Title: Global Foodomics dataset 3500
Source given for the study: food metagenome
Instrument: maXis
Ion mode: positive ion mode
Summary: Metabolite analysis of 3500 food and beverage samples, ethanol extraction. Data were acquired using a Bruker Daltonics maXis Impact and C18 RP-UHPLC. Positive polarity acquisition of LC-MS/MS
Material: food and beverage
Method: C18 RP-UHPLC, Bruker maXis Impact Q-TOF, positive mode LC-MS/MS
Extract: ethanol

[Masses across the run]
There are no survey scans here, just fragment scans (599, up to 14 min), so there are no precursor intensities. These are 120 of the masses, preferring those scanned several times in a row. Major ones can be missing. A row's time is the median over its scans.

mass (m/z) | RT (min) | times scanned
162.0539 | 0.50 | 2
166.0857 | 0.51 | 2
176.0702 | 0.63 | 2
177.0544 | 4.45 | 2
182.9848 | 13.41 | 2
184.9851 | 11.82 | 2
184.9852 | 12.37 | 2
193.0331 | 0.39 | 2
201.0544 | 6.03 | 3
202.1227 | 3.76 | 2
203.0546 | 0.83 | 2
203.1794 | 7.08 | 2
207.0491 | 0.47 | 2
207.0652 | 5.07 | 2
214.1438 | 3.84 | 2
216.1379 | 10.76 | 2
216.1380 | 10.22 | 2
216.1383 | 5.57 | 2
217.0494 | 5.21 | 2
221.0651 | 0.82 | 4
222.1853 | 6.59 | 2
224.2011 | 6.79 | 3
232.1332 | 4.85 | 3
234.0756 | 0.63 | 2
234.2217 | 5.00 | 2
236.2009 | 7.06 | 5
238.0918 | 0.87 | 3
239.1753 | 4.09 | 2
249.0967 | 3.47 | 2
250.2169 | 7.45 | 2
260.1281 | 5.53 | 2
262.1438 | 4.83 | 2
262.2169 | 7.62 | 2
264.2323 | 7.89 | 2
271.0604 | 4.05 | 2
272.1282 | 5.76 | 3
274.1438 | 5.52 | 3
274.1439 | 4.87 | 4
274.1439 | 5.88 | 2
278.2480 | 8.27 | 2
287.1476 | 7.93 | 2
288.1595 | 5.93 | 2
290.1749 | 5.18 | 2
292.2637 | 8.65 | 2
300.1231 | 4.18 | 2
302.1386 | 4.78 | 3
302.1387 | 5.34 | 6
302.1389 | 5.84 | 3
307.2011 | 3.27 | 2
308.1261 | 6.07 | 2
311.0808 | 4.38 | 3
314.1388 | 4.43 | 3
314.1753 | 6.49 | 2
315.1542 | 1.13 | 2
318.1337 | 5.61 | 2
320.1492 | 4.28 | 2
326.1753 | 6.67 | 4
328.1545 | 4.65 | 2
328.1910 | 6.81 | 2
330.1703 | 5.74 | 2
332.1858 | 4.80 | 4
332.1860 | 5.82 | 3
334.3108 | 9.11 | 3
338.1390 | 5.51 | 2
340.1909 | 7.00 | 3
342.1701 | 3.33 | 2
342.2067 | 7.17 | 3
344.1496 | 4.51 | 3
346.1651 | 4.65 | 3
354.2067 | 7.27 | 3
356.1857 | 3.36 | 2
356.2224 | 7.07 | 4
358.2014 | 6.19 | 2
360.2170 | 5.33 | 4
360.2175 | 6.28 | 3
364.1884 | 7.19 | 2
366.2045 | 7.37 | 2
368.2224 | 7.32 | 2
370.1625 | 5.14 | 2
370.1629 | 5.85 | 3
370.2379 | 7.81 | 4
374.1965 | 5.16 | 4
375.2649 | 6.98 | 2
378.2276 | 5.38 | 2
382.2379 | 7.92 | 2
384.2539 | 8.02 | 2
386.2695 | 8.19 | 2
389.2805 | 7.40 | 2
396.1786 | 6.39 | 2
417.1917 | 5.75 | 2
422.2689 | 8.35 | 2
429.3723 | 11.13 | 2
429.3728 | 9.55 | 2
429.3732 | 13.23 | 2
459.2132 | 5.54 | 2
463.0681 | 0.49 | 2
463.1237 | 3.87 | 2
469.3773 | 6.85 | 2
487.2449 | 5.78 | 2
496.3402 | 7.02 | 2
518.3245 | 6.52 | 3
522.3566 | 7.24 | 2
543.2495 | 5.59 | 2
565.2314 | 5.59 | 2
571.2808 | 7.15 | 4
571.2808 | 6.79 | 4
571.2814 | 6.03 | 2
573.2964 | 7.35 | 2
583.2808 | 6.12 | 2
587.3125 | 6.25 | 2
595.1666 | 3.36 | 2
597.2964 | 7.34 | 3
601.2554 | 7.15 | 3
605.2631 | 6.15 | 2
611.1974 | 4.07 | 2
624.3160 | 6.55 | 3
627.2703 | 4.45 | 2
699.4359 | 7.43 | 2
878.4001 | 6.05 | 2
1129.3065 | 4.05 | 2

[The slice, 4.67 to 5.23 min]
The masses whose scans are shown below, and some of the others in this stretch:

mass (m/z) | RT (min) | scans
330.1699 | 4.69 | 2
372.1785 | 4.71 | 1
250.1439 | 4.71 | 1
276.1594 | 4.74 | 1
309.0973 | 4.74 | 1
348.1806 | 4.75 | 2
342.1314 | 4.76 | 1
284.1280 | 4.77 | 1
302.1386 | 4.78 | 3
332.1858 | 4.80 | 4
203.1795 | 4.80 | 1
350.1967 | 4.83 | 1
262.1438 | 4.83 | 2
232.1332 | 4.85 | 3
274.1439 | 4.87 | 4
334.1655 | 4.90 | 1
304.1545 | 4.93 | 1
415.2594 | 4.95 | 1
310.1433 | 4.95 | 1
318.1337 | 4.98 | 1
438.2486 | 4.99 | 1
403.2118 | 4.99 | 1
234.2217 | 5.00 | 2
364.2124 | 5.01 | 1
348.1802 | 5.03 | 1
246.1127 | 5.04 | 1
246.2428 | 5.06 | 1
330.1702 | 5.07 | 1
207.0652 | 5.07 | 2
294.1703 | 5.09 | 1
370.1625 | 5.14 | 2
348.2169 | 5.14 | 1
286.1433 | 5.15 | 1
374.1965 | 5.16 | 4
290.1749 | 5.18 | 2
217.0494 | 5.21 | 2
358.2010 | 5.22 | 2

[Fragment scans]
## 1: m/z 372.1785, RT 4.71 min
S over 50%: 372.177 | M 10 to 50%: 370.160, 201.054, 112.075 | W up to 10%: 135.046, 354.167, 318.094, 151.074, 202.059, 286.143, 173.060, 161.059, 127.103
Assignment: Tentative composition C19H27NNaO5+. Another ion of the same compound would help confirm this.

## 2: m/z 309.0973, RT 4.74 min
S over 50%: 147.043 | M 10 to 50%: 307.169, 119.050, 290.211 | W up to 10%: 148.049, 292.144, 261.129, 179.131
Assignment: Tentative composition C15H17O7+. Possibly formed in the source. Estimated probability 0.81.
Annotated peaks:
  m/z 119.050 C8H7O+
  m/z 147.043 C9H7O2+

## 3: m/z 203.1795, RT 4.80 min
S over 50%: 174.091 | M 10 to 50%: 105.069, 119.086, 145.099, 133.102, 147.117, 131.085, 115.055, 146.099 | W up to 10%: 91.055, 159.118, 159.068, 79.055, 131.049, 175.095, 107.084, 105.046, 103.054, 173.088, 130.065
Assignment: The ion is C15H23+. Some main peaks are unassigned, so the spectrum may be mixed.

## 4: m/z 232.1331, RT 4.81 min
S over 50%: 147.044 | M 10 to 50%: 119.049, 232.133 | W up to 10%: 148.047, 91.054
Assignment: The ion is C14H18NO2+. Estimated probability 1.00. Class: Cinnamic acids and derivatives.
Annotated peaks:
  m/z 91.054 C7H7+
  m/z 119.049 C8H7O+
  m/z 147.044 C9H7O2+ (loss of C5H11N)
  m/z 232.133 C14H18NO2+ (precursor)

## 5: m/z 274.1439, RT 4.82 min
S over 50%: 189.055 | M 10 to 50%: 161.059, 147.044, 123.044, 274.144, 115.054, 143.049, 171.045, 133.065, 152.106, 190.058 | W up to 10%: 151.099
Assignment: Tentatively O=C(C=CC=Cc1ccc(O)c(O)c1)N1CCCCC1 (C16H19NO3, [M+H]+). Estimated probability 0.65.
Annotated peaks:
  m/z 115.054 C9H7+
  m/z 123.044 C7H7O2+
  m/z 133.065 C9H9O+
  m/z 143.049 C10H7O+
  m/z 147.044 C9H7O2+
  m/z 152.106 C9H14NO+
  m/z 161.059 C10H9O2+
  m/z 171.045 C11H7O2+
  m/z 189.055 C11H9O3+ (loss of C5H11N)
  m/z 274.144 C16H20NO3+ (precursor)
Structure candidates for C16H19NO3 [M+H]+, most likely first:
  O=C(C=CC=Cc1ccc(O)c(O)c1)N1CCCCC1: 0.65
  O=C(C=CC=Cc1cccc(O)c1O)N1CCCCC1 (in silico): 0.03
  other: 0.32

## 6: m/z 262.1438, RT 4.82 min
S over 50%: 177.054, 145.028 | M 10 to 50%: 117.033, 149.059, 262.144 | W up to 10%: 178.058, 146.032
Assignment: The ion is C15H20NO3+. Estimated probability 1.00. Class: Cinnamic acids and derivatives.
Annotated peaks:
  m/z 117.033 C8H5O+
  m/z 145.028 C9H5O2+
  m/z 149.059 C9H9O2+
  m/z 177.054 C10H9O3+ (loss of C5H11N)
  m/z 262.144 C15H20NO3+ (precursor)

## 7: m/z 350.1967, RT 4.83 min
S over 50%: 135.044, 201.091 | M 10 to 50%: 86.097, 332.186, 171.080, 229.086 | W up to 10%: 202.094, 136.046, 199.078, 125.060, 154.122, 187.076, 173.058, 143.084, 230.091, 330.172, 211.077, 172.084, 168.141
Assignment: C19H28NO5+; most likely C19H27NO5 as [M+H]+. No structure assigned. Estimated probability 0.86. Class: Benzodioxoles.
Annotated peaks:
  m/z 86.097 C5H12N+
  m/z 125.060 C7H9O2+
  m/z 154.122 C9H16NO+
  m/z 171.080 C12H11O+
  m/z 187.076 C12H11O2+
  m/z 201.091 C13H13O2+
  m/z 332.186 C19H26NO4+ (loss of H2O)
Structure candidates for C19H27NO5 [M+H]+, most likely first:
  O=C(CCCCC(O)C(O)c1ccc2c(c1)OCO2)N1CCCCC1 (in silico): 0.19
  other: 0.81

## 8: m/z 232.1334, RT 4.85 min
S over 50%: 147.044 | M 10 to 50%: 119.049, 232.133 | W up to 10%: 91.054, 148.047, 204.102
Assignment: The ion is C14H18NO2+. Estimated probability 1.00. Class: Cinnamic acids and derivatives.
Annotated peaks:
  m/z 91.054 C7H7+
  m/z 119.049 C8H7O+
  m/z 147.044 C9H7O2+ (loss of C5H11N)
  m/z 204.102 C12H14NO2+ (loss of C2H4)
  m/z 232.133 C14H18NO2+ (precursor)

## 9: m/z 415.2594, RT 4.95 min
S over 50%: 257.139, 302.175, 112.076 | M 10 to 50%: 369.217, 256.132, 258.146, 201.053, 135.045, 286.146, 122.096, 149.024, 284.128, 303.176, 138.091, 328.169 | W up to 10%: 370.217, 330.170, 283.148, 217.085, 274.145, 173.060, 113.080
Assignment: Tentative composition C24H35N2O4+. Estimated probability 0.54.
Annotated peaks:
  m/z 112.076 C6H10NO+
  m/z 122.096 C8H12N+
  m/z 138.091 C8H12NO+
  m/z 149.024 C8H5O3+
  m/z 173.060 C11H9O2+
  m/z 217.085 C13H13O3+
  m/z 256.132 C16H18NO2+
  m/z 283.148 C22H19+
  m/z 284.128 C17H18NO3+
  m/z 302.175 C18H24NO3+
  m/z 330.170 C19H24NO4+ (loss of C5H11N)
  m/z 369.217 C22H29N2O3+ (loss of C2H6O)

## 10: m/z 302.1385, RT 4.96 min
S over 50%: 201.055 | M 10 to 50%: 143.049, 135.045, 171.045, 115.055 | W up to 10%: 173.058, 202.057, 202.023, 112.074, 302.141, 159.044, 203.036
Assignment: The ion is C17H20NO4+. Estimated probability 1.00. Class: Benzodioxoles.
Annotated peaks:
  m/z 115.055 C9H7+
  m/z 143.049 C10H7O+
  m/z 159.044 C10H7O2+
  m/z 171.045 C11H7O2+
  m/z 201.055 C12H9O3+
  m/z 302.141 C17H20NO4+ (precursor)

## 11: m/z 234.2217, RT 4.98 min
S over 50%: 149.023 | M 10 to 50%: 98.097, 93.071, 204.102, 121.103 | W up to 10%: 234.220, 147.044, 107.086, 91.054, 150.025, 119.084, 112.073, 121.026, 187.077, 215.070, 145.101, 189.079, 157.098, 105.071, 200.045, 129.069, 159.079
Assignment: Tentative composition C16H28N+. Some main peaks are unassigned, so the spectrum may be mixed.

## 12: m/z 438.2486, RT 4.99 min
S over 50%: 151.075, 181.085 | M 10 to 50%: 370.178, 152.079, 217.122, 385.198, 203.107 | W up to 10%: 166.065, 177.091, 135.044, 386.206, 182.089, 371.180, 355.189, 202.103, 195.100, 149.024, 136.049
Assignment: Tentatively COc1ccc(CC(CO)C(CO)Cc2cc(OC)c(OC)c(OC)c2)cc1OC (C23H32O7, [M+NH4]+). Estimated probability 0.66.
Annotated peaks:
  m/z 151.075 C9H11O2+
  m/z 166.065 C12H8N+
  m/z 177.091 C11H13O2+
  m/z 181.085 C10H13O3+
  m/z 195.100 C11H15O3+
  m/z 203.107 C13H15O2+
  m/z 217.122 C14H17O2+
  m/z 355.189 C22H27O4+
  m/z 370.178 C22H26O5+•
Structure candidates for C23H32O7 [M+NH4]+, most likely first:
  COc1ccc(CC(CO)C(CO)Cc2cc(OC)c(OC)c(OC)c2)cc1OC: 0.66
  other: 0.34

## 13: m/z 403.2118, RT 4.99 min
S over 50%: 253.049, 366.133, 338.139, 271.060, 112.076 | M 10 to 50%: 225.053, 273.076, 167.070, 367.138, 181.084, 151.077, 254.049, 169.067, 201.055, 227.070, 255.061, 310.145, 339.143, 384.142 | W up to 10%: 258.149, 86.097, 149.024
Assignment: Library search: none. Formula: undetermined. Fragments with one fitting formula: 112.076 C6H10NO+, 86.097 C5H12N+.

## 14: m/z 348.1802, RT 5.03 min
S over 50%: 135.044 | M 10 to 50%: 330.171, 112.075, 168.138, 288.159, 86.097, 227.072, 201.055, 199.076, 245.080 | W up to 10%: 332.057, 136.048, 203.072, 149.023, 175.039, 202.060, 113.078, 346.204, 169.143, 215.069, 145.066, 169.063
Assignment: C19H26NO5+; most likely C19H25NO5 as [M+H]+. No structure assigned. Estimated probability 0.95. Class: Benzodioxoles.
Annotated peaks:
  m/z 86.097 C5H12N+
  m/z 112.075 C6H10NO+
  m/z 149.023 C8H5O3+
  m/z 168.138 C10H18NO+
  m/z 175.039 C10H7O3+
  m/z 201.055 C12H9O3+
  m/z 215.069 C13H11O3+
  m/z 245.080 C14H13O4+
  m/z 288.159 C17H22NO3+ (loss of C2H4O2)
Structure candidates for C19H25NO5 [M+H]+, most likely first:
  O=C(C=CCCC(O)C(O)c1ccc2c(c1)OCO2)N1CCCCC1 (in silico): 0.18
  other: 0.82

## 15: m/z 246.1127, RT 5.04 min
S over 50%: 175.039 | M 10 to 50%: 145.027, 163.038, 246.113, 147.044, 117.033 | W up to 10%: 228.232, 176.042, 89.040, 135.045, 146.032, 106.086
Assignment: Tentative composition C14H16NO3+. This spectrum alone may not be enough to confirm it. Estimated probability 0.69.
Annotated peaks:
  m/z 117.033 C8H5O+
  m/z 145.027 C9H5O2+
  m/z 147.044 C9H7O2+ (loss of C5H9NO)
  m/z 163.038 C9H7O3+ (loss of C5H9N)
  m/z 175.039 C10H7O3+ (loss of C4H9N)
  m/z 246.113 C14H16NO3+ (precursor)

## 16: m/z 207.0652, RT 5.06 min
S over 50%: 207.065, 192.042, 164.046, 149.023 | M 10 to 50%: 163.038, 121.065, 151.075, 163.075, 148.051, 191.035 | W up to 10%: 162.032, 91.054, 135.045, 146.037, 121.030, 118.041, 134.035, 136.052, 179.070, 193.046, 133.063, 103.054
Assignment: Citropten, C11H10O4, [M+H]+, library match (level 2). SMILES COc1cc(OC)c2ccc(=O)oc2c1. Belongs to Coumarins and derivatives.
Annotated peaks:
  m/z 103.054 C8H7+
  m/z 121.065 C8H9O+ (loss of C3H2O3)
  m/z 148.051 C9H8O2+•
  m/z 149.023 C8H5O3+ (loss of C3H6O)
  m/z 151.075 C9H11O2+ (loss of C2O2)
  m/z 162.032 C9H6O3+•
  m/z 163.038 C9H7O3+ (loss of C2H4O)
  m/z 163.075 C10H11O2+ (loss of CO2)
  m/z 164.046 C9H8O3+•
  m/z 179.070 C10H11O3+ (loss of CO)
  m/z 192.042 C10H8O4+•
  m/z 207.065 C11H11O4+ (precursor)

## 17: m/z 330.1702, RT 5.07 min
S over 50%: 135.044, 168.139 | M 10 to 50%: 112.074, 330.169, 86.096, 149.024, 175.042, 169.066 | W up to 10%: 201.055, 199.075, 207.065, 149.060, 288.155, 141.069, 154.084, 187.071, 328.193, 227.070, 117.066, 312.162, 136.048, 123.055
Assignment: Elutes with scan 14, and the two masses fit one molecule, C19H25NO5, as [M+H]+ there and [M+H-H2O]+ here. So this ion is probably C19H24NO4+.
Annotated peaks:
  m/z 86.096 C5H12N+
  m/z 141.069 C11H9+
  m/z 149.024 C8H5O3+
  m/z 149.060 C9H9O2+
  m/z 168.139 C10H18NO+
  m/z 199.075 C13H11O2+
  m/z 201.055 C12H9O3+
  m/z 207.065 C11H11O4+
  m/z 227.070 C14H11O3+
  m/z 330.169 C19H24NO4+ (precursor)

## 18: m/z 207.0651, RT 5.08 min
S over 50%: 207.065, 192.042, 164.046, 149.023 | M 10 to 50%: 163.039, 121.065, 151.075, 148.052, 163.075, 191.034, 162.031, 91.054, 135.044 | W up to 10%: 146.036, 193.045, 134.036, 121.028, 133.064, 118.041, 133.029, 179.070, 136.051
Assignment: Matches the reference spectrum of Citropten. Formula C11H10O4, ion [M+H]+, structure COc1cc(OC)c2ccc(=O)oc2c1. Class: Coumarins and derivatives.
Annotated peaks:
  m/z 121.028 C7H5O2+ (loss of C4H6O2)
  m/z 121.065 C8H9O+ (loss of C3H2O3)
  m/z 133.029 C8H5O2+ (loss of C3H6O2)
  m/z 133.064 C9H9O+ (loss of C2H2O3)
  m/z 148.052 C9H8O2+•
  m/z 149.023 C8H5O3+ (loss of C3H6O)
  m/z 151.075 C9H11O2+ (loss of C2O2)
  m/z 162.031 C9H6O3+•
  m/z 163.039 C9H7O3+ (loss of C2H4O)
  m/z 163.075 C10H11O2+ (loss of CO2)
  m/z 164.046 C9H8O3+•
  m/z 179.070 C10H11O3+ (loss of CO)
  m/z 191.034 C10H7O4+ (loss of CH4)
  m/z 192.042 C10H8O4+•
  m/z 207.065 C11H11O4+ (precursor)

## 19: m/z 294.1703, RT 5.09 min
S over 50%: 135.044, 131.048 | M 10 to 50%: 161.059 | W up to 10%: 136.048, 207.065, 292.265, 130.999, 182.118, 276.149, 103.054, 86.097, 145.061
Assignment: The ion is C16H24NO4+. Estimated probability 0.99. Class: Benzodioxoles.
Annotated peaks:
  m/z 103.054 C8H7+
  m/z 131.048 C9H7O+
  m/z 161.059 C10H9O2+
  m/z 182.118 C10H16NO2+
  m/z 207.065 C11H11O4+ (loss of C5H13N)

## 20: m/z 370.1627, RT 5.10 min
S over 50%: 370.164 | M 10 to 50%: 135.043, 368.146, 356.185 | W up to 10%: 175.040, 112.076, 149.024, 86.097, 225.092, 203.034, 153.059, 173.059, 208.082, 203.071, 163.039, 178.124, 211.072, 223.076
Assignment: The ion is C19H25NNaO5+. Another ion of the same compound would help confirm this.

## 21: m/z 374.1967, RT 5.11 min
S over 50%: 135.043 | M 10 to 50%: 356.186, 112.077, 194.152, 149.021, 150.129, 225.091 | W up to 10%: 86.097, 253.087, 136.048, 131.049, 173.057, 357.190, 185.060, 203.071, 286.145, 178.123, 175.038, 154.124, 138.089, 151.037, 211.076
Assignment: Tentatively O=C(C=CC=CCCC(O)C(O)c1ccc2c(c1)OCO2)N1CCCCC1 (C21H27NO5, [M+H]+). Estimated probability 0.53. Class: Benzodioxoles.
Annotated peaks:
  m/z 131.049 C9H7O+
  m/z 150.129 C10H16N+
  m/z 175.038 C10H7O3+
  m/z 178.123 C11H16NO+
  m/z 185.060 C12H9O2+
  m/z 203.071 C12H11O3+
  m/z 211.076 C14H11O2+
  m/z 225.091 C15H13O2+
  m/z 356.186 C21H26NO4+ (loss of H2O)
Structure candidates for C21H27NO5 [M+H]+, most likely first:
  O=C(C=CC=CCCC(O)C(O)c1ccc2c(c1)OCO2)N1CCCCC1: 0.53
  other: 0.47

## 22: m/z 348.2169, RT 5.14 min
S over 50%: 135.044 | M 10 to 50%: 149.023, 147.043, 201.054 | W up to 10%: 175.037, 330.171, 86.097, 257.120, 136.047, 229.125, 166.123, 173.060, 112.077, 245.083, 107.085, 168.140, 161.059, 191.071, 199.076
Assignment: The ion is C20H30NO4+. Estimated probability 0.98.
Annotated peaks:
  m/z 86.097 C5H12N+
  m/z 107.085 C8H11+
  m/z 149.023 C8H5O3+
  m/z 161.059 C10H9O2+
  m/z 166.123 C10H16NO+
  m/z 173.060 C11H9O2+

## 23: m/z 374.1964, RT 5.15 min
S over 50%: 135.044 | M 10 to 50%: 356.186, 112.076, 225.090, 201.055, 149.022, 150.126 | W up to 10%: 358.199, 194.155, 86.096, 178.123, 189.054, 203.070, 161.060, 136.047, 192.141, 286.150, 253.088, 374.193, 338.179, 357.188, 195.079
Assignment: Tentatively O=C(C=CC=CCCC(O)C(O)c1ccc2c(c1)OCO2)N1CCCCC1 (C21H27NO5, [M+H]+). Estimated probability 0.53. Class: Benzodioxoles.
Annotated peaks:
  m/z 86.096 C5H12N+
  m/z 112.076 C6H10NO+
  m/z 149.022 C8H5O3+
  m/z 161.060 C10H9O2+
  m/z 178.123 C11H16NO+
  m/z 189.054 C11H9O3+
  m/z 194.155 C12H20NO+
  m/z 201.055 C12H9O3+
  m/z 203.070 C12H11O3+
  m/z 356.186 C21H26NO4+ (loss of H2O)
  m/z 374.193 C21H28NO5+ (precursor)
Structure candidates for C21H27NO5 [M+H]+, most likely first:
  O=C(C=CC=CCCC(O)C(O)c1ccc2c(c1)OCO2)N1CCCCC1: 0.53
  other: 0.47

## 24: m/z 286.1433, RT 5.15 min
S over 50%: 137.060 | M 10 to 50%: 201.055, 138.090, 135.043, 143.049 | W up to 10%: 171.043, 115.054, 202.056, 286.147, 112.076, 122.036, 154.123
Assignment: C17H20NO3+; most likely C17H19NO3 as [M+H]+. No structure assigned. Estimated probability 0.95.
Annotated peaks:
  m/z 112.076 C6H10NO+
  m/z 115.054 C9H7+
  m/z 137.060 C8H9O2+
  m/z 138.090 C8H12NO+
  m/z 143.049 C10H7O+
  m/z 154.123 C9H16NO+
  m/z 171.043 C11H7O2+
  m/z 201.055 C12H9O3+ (loss of C5H11N)
  m/z 286.147 C17H20NO3+ (precursor)

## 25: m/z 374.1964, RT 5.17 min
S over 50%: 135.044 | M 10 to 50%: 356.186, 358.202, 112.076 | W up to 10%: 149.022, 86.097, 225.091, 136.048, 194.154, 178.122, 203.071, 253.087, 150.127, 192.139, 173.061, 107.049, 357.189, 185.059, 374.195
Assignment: Tentatively O=C(C=CC=CCCC(O)C(O)c1ccc2c(c1)OCO2)N1CCCCC1 (C21H27NO5, [M+H]+). Estimated probability 0.54. Class: Benzodioxoles.
Annotated peaks:
  m/z 86.097 C5H12N+
  m/z 107.049 C7H7O+
  m/z 112.076 C6H10NO+
  m/z 149.022 C8H5O3+
  m/z 150.127 C10H16N+
  m/z 178.122 C11H16NO+
  m/z 185.059 C12H9O2+
  m/z 194.154 C12H20NO+
  m/z 203.071 C12H11O3+
  m/z 225.091 C15H13O2+
  m/z 356.186 C21H26NO4+ (loss of H2O)
  m/z 374.195 C21H28NO5+ (precursor)
Structure candidates for C21H27NO5 [M+H]+, most likely first:
  O=C(C=CC=CCCC(O)C(O)c1ccc2c(c1)OCO2)N1CCCCC1: 0.54
  other: 0.46

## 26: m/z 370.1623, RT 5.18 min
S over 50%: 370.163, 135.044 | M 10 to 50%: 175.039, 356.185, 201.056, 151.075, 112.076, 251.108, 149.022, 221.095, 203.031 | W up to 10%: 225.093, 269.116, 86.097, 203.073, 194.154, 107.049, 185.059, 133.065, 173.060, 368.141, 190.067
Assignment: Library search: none. Formula: undetermined. Fragments with one fitting formula: 112.076 C6H10NO+, 107.049 C7H7O+, 86.097 C5H12N+.

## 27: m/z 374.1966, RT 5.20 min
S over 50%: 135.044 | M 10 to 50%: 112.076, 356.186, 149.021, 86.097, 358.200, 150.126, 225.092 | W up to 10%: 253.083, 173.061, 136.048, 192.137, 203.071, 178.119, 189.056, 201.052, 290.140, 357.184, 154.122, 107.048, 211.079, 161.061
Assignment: Tentative composition C21H28NO5+. Another ion of the same compound would help confirm this. Estimated probability 0.84.
Annotated peaks:
  m/z 107.048 C7H7O+
  m/z 154.122 C9H16NO+
  m/z 356.186 C21H26NO4+ (loss of H2O)

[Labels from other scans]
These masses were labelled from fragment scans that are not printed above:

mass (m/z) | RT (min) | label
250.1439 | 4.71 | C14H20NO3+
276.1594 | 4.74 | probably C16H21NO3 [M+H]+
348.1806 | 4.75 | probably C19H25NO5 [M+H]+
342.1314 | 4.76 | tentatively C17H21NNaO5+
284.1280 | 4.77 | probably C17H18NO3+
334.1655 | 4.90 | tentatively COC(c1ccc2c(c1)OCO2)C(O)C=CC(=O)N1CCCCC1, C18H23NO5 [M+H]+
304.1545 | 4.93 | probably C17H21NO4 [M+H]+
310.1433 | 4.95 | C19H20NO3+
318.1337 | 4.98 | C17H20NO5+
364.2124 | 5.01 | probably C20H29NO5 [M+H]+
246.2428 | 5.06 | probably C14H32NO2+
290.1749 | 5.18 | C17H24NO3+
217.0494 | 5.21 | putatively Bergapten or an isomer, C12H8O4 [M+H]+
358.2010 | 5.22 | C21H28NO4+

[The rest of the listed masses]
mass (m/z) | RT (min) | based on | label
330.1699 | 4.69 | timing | probably [M+H-H2O]+ of the molecule that gives 348.1806 (C19H25NO5)
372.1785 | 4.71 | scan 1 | tentatively C19H27NNaO5+
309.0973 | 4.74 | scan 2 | tentatively C15H17O7+
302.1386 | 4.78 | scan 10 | C17H20NO4+
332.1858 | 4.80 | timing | probably [M+H-H2O]+ of the molecule that gives 350.1967 (C19H27NO5)
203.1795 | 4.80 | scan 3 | probably C15H23+ (the spectrum may be mixed)
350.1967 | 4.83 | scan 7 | probably C19H27NO5 [M+H]+
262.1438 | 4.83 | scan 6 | C15H20NO3+
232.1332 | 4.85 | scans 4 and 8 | C14H18NO2+
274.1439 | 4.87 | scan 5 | tentatively O=C(C=CC=Cc1ccc(O)c(O)c1)N1CCCCC1, C16H19NO3 [M+H]+
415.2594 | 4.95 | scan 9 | tentatively C24H35N2O4+
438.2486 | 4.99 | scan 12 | tentatively COc1ccc(CC(CO)C(CO)Cc2cc(OC)c(OC)c(OC)c2)cc1OC, C23H32O7 [M+NH4]+
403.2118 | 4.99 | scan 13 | no label
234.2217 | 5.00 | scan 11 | tentatively C16H28N+ (the spectrum may be mixed)
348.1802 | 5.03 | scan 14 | probably C19H25NO5 [M+H]+
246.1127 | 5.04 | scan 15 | tentatively C14H16NO3+
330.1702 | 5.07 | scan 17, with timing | probably [M+H-H2O]+ of the molecule that gives 348.1802 (C19H25NO5)
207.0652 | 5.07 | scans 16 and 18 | putatively Citropten, C11H10O4 [M+H]+
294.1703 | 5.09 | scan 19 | C16H24NO4+
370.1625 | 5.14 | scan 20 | probably C19H25NNaO5+
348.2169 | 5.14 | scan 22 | C20H30NO4+
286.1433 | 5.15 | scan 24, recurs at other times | probably C17H19NO3 [M+H]+ (perhaps background, or a peak's tail)
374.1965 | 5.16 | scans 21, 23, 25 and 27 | tentatively O=C(C=CC=CCCC(O)C(O)c1ccc2c(c1)OCO2)N1CCCCC1, C21H27NO5 [M+H]+

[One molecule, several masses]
- At 4.75 min, 2 masses probably come from one molecule, C19H25NO5: 348.1806 [M+H]+ and 330.1699 [M+H-H2O]+.
- At 4.83 min, 2 masses probably come from one molecule, C19H27NO5: 350.1967 [M+H]+ and 332.1858 [M+H-H2O]+.
- At 5.03 min, 2 masses probably come from one molecule, C19H25NO5: 348.1802 [M+H]+ and 330.1702 [M+H-H2O]+.